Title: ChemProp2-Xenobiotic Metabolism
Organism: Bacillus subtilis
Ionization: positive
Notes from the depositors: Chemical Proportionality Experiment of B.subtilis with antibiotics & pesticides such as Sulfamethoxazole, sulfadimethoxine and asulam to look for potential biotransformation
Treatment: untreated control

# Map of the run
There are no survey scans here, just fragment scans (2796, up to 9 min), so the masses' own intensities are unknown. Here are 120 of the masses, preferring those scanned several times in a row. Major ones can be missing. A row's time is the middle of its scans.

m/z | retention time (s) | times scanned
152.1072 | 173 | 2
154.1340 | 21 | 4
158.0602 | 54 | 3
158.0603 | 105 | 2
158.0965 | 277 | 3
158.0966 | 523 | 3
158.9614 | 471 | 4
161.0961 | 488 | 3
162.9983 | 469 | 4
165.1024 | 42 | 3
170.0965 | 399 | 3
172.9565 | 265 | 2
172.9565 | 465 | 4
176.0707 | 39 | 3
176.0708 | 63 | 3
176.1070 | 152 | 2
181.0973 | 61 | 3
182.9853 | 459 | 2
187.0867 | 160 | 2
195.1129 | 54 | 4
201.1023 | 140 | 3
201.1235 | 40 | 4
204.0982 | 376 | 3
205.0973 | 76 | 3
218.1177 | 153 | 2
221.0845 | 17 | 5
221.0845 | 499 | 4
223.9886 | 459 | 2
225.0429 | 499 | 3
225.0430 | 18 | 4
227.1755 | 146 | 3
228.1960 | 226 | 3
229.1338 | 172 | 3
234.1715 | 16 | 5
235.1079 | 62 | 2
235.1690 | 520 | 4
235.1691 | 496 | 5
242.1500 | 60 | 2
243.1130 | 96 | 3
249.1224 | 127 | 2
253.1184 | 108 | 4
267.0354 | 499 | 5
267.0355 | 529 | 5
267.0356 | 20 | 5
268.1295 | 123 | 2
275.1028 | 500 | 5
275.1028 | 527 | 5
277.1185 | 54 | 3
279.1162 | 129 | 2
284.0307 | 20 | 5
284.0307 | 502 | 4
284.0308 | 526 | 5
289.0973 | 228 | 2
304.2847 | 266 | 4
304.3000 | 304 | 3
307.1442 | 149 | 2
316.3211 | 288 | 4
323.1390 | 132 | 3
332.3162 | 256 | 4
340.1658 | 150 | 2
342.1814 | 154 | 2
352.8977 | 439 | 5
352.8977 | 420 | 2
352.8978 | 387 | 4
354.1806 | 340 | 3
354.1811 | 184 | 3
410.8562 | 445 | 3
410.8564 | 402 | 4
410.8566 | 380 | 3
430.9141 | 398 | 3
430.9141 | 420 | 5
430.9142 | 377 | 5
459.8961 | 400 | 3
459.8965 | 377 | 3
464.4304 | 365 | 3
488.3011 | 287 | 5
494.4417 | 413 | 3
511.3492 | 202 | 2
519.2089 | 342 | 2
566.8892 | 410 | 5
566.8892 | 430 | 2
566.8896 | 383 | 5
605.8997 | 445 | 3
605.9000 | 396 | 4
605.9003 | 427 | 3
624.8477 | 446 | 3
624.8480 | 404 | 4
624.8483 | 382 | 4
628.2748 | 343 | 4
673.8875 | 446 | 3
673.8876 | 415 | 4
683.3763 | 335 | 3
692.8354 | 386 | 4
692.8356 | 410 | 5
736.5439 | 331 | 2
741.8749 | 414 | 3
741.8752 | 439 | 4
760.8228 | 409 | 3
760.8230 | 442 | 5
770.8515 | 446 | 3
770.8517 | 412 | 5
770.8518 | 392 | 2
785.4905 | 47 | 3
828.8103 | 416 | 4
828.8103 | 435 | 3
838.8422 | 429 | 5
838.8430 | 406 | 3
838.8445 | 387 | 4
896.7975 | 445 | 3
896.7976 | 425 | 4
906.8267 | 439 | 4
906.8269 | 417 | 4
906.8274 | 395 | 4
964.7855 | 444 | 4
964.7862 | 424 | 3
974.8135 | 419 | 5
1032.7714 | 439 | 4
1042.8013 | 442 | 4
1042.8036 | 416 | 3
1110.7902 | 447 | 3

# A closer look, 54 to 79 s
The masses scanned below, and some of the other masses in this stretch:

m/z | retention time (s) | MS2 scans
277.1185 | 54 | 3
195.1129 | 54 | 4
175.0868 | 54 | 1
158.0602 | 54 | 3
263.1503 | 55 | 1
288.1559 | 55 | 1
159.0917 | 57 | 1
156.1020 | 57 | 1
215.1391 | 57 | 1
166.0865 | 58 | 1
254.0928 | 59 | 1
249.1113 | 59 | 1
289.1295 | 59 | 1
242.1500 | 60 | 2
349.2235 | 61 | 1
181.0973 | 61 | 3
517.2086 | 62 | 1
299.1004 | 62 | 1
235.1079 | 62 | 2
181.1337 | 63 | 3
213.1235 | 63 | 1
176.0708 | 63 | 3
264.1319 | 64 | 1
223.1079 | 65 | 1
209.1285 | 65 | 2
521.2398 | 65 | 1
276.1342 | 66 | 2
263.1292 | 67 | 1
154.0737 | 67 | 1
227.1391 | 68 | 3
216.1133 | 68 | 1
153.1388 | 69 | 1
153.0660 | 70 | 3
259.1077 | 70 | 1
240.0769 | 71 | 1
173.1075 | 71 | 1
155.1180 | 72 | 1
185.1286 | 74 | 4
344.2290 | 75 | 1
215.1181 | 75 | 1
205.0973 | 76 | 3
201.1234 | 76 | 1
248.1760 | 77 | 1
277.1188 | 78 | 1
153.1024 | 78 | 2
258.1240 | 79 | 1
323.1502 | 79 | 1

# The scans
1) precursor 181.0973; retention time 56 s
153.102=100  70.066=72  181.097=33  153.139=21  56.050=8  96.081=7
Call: Composition C9H13N2O2+; not identified further.
Fragment ions:
56.050 = C3H6N+
70.066 = C4H8N+
96.081 = C6H10N+
153.102 = C8H13N2O+
181.097 = C9H13N2O2+ (precursor)

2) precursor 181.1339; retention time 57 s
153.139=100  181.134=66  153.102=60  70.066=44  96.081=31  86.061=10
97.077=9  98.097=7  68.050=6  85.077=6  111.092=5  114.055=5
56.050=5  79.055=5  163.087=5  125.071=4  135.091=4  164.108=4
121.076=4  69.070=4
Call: Composition C10H17N2O+; not identified further.
Fragment ions:
56.050 = C3H6N+
68.050 = C4H6N+
70.066 = C4H8N+
79.055 = C6H7+
85.077 = C4H9N2+
86.061 = C4H8NO+
96.081 = C6H10N+
97.077 = C5H9N2+
98.097 = C6H12N+
111.092 = C6H11N2+
125.071 = C6H9N2O+
153.102 = C8H13N2O+
153.139 = C9H17N2+
181.134 = C10H17N2O+ (precursor)

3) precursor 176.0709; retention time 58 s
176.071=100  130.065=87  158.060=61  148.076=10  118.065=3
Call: Ion C10H10NO2+, likely [M+H]+ of C10H9NO2; structure open.
Fragment ions:
130.065 = C9H8N+
148.076 = C9H10NO+
158.060 = C10H8NO+
176.071 = C10H10NO2+ (precursor)

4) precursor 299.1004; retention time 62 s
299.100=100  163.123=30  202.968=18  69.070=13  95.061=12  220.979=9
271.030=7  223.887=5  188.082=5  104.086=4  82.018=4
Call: Ion C14H16N2NaO4+, likely [M+Na]+ of C14H16N2O4; structure open. This ion alone may not settle the call.
Fragment ions:
69.070 = C5H9+
95.061 = C5H7N2+
163.123 = C10H15N2+
188.082 = C10H13NaO2+•
299.100 = C14H16N2NaO4+ (precursor)

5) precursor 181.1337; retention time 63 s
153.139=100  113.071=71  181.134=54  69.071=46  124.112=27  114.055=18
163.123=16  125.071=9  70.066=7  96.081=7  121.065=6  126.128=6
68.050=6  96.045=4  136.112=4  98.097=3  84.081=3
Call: Composition C10H17N2O+; not identified further.
Ranked candidates for C10H16N2O [M+H]+:
2-cyano-N-(2-ethylcyclopropyl)-2-methylpropanamide, CCC1CC1NC(=O)C(C)(C)C#N: 0.08
2-cyano-N-(2,2-dimethylcyclopropyl)-2-methylpropanamide, CC(C)(C#N)C(=O)NC1CC1(C)C: 0.08
none of these: 0.84
Fragment ions:
68.050 = C4H6N+
69.071 = C5H9+
70.066 = C4H8N+
96.045 = C5H6NO+
96.081 = C6H10N+
113.071 = C5H9N2O+
121.065 = C8H9O+
124.112 = C8H14N+
125.071 = C6H9N2O+
126.128 = C8H16N+
153.139 = C9H17N2+
163.123 = C10H15N2+
181.134 = C10H17N2O+ (precursor)

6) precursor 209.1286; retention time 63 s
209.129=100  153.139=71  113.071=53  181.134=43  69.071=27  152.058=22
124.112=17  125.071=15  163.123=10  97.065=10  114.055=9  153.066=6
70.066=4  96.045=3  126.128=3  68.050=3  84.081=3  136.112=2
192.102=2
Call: Composition C11H17N2O2+; not identified further.
Fragment ions:
68.050 = C4H6N+
69.071 = C5H9+
70.066 = C4H8N+
96.045 = C5H6NO+
97.065 = C6H9O+
113.071 = C5H9N2O+
114.055 = C5H8NO2+
124.112 = C8H14N+
125.071 = C6H9N2O+
126.128 = C8H16N+
152.058 = C7H8N2O2+•
153.066 = C7H9N2O2+
153.139 = C9H17N2+
163.123 = C10H15N2+
181.134 = C10H17N2O+
209.129 = C11H17N2O2+ (precursor)

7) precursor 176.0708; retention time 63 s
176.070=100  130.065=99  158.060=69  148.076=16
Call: Ion C10H10NO2+, likely [M+H]+ of C10H9NO2; structure open.
Fragment ions:
130.065 = C9H8N+
148.076 = C9H10NO+
158.060 = C10H8NO+
176.070 = C10H10NO2+ (precursor)

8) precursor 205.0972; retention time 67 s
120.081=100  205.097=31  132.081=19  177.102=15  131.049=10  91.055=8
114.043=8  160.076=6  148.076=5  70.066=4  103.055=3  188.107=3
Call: Composition C11H13N2O2+; not identified further. Class: Carboxylic acids and derivatives.
Fragment ions:
91.055 = C7H7+
120.081 = C8H10N+
131.049 = C9H7O+
132.081 = C9H10N+
148.076 = C9H10NO+
160.076 = C10H10NO+
177.102 = C10H13N2O+
205.097 = C11H13N2O2+ (precursor)

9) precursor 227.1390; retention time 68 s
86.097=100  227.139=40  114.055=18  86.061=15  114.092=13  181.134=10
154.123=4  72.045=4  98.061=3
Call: Ion C11H19N2O3+, likely [M+H]+ of C11H18N2O3; structure open.
Ranked candidates for C11H18N2O3 [M+H]+:
cyclo(L-Leu-L-4-Hyp), CC(C)CC1NC(=O)C2CC(O)CN2C1=O: 0.15
CC(C)CC1NC(=O)C2C(O)CCN2C1=O: 0.11
CCC(C)C1NC(=O)C2CC(O)CN2C1=O: 0.06
CCC(C)C1NC(=O)C2C(O)CCN2C1=O: 0.04
CC(C)CC1N=C(O)C2CCC(O)N2C1=O: 0.03
none of these: 0.61
Fragment ions:
86.061 = C4H8NO+
86.097 = C5H12N+
114.055 = C5H8NO2+
114.092 = C6H12NO+
154.123 = C9H16NO+
181.134 = C10H17N2O+
227.139 = C11H19N2O3+ (precursor)

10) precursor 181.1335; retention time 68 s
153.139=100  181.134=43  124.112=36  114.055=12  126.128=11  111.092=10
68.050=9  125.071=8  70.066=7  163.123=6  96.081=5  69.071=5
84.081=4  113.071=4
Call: Composition C10H17N2O+; not identified further.
Fragment ions:
68.050 = C4H6N+
69.071 = C5H9+
70.066 = C4H8N+
96.081 = C6H10N+
111.092 = C6H11N2+
124.112 = C8H14N+
125.071 = C6H9N2O+
126.128 = C8H16N+
153.139 = C9H17N2+
163.123 = C10H15N2+
181.134 = C10H17N2O+ (precursor)

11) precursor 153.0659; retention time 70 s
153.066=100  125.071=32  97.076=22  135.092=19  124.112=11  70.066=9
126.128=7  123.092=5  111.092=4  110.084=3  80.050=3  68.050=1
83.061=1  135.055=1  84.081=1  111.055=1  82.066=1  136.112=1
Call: Composition C7H9N2O2+; not identified further.
Fragment ions:
68.050 = C4H6N+
70.066 = C4H8N+
80.050 = C5H6N+
83.061 = C4H7N2+
97.076 = C5H9N2+
125.071 = C6H9N2O+
153.066 = C7H9N2O2+ (precursor)

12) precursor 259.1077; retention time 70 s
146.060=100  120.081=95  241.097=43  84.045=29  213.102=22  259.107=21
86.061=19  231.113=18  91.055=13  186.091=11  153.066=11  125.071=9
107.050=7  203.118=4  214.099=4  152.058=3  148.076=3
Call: Composition C14H15N2O3+; not identified further.
Fragment ions:
84.045 = C4H6NO+
86.061 = C4H8NO+
91.055 = C7H7+
107.050 = C7H7O+
120.081 = C8H10N+
125.071 = C6H9N2O+
146.060 = C9H8NO+
153.066 = C7H9N2O2+
186.091 = C12H12NO+
213.102 = C13H13N2O+
231.113 = C13H15N2O2+
241.097 = C14H13N2O2+
259.107 = C14H15N2O3+ (precursor)

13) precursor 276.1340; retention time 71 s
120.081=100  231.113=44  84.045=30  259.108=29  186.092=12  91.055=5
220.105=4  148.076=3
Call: Composition C14H18N3O3+; not identified further. Class: Carboxylic acids and derivatives.
Fragment ions:
84.045 = C4H6NO+
91.055 = C7H7+
120.081 = C8H10N+
186.092 = C12H12NO+
231.113 = C13H15N2O2+
259.108 = C14H15N2O3+

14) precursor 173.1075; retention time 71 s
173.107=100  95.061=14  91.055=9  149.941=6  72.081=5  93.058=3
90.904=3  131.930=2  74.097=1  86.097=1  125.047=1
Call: Composition C11H13N2+; not identified further.
Fragment ions:
91.055 = C7H7+
93.058 = C6H7N+•
95.061 = C5H7N2+
173.107 = C11H13N2+ (precursor)

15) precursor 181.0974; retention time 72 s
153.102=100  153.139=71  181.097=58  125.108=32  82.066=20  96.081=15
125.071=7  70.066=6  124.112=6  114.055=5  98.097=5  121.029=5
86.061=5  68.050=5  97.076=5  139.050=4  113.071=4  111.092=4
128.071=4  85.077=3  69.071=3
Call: Composition C9H13N2O2+; not identified further. May be an in-source fragment.
Fragment ions:
68.050 = C4H6N+
70.066 = C4H8N+
82.066 = C5H8N+
86.061 = C4H8NO+
96.081 = C6H10N+
97.076 = C5H9N2+
98.097 = C6H12N+
113.071 = C5H9N2O+
114.055 = C5H8NO2+
121.029 = C7H5O2+
125.071 = C6H9N2O+
125.108 = C7H13N2+
139.050 = C6H7N2O2+
153.102 = C8H13N2O+
181.097 = C9H13N2O2+ (precursor)

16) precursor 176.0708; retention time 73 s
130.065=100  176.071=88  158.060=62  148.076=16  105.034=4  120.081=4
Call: Ion C10H10NO2+, likely [M+H]+ of C10H9NO2; structure open.
Fragment ions:
105.034 = C7H5O+
130.065 = C9H8N+
148.076 = C9H10NO+
158.060 = C10H8NO+
176.071 = C10H10NO2+ (precursor)

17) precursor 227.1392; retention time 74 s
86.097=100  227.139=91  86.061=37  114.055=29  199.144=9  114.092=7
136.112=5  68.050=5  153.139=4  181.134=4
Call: [M+H]+ of cyclo(L-Leu-L-4-Hyp) (C11H18N2O3); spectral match. CC(C)CC1NC(=O)C2CC(O)CN2C1=O Regioisomers cannot be ruled out by MS2.
Fragment ions:
68.050 = C4H6N+
86.061 = C4H8NO+
86.097 = C5H12N+
114.055 = C5H8NO2+
114.092 = C6H12NO+
136.112 = C9H14N+
153.139 = C9H17N2+
181.134 = C10H17N2O+
199.144 = C10H19N2O2+
227.139 = C11H19N2O3+ (precursor)

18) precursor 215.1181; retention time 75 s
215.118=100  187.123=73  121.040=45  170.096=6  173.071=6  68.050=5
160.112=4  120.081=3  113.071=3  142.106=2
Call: Composition C13H15N2O+; not identified further.
Fragment ions:
68.050 = C4H6N+
120.081 = C8H10N+
121.040 = C6H5N2O+
160.112 = C11H14N+
170.096 = C12H12N+
173.071 = C10H9N2O+
187.123 = C12H15N2+
215.118 = C13H15N2O+ (precursor)

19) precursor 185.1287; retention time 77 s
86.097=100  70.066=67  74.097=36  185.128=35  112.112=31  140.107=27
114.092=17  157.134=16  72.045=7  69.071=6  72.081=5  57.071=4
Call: Composition C9H17N2O2+; not identified further. Class: Carboxylic acids and derivatives.
Ranked candidates for C9H16N2O2 [M+H]+:
3-methyl-6-(2-methylpropyl)piperazine-2,5-dione, CC(C)CC1NC(=O)C(C)NC1=O: 0.16
3-[(2S)-Butan-2-yl]-6-methylpiperazine-2,5-dione, CCC(C)C1NC(=O)C(C)NC1=O: 0.08
none of these: 0.76
Fragment ions:
69.071 = C5H9+
70.066 = C4H8N+
72.045 = C3H6NO+
72.081 = C4H10N+
74.097 = C4H12N+
86.097 = C5H12N+
112.112 = C7H14N+
114.092 = C6H12NO+
140.107 = C8H14NO+
157.134 = C8H17N2O+
185.128 = C9H17N2O2+ (precursor)

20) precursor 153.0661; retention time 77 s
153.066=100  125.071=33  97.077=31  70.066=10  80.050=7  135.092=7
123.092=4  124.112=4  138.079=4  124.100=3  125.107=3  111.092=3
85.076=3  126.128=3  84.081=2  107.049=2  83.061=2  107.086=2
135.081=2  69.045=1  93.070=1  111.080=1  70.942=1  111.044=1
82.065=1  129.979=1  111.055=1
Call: Composition C7H9N2O2+; not identified further.
Fragment ions:
69.045 = C3H5N2+
70.066 = C4H8N+
80.050 = C5H6N+
83.061 = C4H7N2+
97.077 = C5H9N2+
111.044 = C6H7O2+
125.071 = C6H9N2O+
153.066 = C7H9N2O2+ (precursor)

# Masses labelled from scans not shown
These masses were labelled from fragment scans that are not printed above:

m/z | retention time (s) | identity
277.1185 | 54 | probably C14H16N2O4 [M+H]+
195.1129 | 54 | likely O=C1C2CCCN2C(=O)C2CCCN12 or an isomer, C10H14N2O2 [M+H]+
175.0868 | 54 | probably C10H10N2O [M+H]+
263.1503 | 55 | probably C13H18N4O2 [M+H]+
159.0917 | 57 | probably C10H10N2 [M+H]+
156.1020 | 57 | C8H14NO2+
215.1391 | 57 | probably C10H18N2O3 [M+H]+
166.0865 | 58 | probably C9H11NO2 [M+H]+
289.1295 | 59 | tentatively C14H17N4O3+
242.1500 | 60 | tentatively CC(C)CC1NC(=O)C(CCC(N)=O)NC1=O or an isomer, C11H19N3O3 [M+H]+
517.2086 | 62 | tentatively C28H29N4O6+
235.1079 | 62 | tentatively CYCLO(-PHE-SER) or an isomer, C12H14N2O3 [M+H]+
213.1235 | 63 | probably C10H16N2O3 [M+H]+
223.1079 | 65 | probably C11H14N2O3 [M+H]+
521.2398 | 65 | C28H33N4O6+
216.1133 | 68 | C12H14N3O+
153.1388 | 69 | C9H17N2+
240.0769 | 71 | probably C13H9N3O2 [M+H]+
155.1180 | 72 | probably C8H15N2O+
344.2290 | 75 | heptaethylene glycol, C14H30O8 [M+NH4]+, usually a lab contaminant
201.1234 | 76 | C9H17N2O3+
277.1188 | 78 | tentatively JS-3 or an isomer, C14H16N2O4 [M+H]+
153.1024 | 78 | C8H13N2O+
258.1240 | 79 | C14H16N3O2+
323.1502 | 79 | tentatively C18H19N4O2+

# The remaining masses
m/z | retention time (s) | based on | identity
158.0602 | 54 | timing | probably [M+H-NH3]+ of the molecule that gives 175.0868 (C10H10N2O)
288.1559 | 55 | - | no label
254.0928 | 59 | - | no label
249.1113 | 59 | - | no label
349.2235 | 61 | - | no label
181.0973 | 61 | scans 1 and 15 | C9H13N2O2+
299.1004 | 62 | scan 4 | probably C14H16N2O4 [M+Na]+
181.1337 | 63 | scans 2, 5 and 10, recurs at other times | C10H17N2O+ (perhaps background, or a peak's tail)
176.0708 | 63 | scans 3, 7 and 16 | probably C10H9NO2 [M+H]+
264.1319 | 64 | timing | probably [M+Na]+ of the molecule that gives 242.1500 (tentatively CC(C)CC1NC(=O)C(CCC(N)=O)NC1=O or an isomer)
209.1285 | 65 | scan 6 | C11H17N2O2+
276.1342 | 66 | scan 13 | C14H18N3O3+
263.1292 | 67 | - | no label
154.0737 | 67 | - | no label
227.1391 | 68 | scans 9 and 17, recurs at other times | putatively cyclo(L-Leu-L-4-Hyp) or an isomer, C11H18N2O3 [M+H]+ (perhaps background, or a peak's tail)
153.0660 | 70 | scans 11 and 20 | C7H9N2O2+
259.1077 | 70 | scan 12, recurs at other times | C14H15N2O3+ (perhaps background, or a peak's tail)
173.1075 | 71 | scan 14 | C11H13N2+
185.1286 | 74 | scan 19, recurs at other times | C9H17N2O2+ (perhaps background, or a peak's tail)
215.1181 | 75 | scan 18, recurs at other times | C13H15N2O+ (perhaps background, or a peak's tail)
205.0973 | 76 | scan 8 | C11H13N2O2+
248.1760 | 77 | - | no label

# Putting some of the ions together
- At 54 s, 2 masses probably come from one molecule, C10H10N2O: 175.0868 [M+H]+ and 158.0602 [M+H-NH3]+.
- At 60 s, 2 masses probably come from one molecule, tentatively CC(C)CC1NC(=O)C(CCC(N)=O)NC1=O or an isomer (C11H19N3O3): 242.1500 [M+H]+ and 264.1319 [M+Na]+.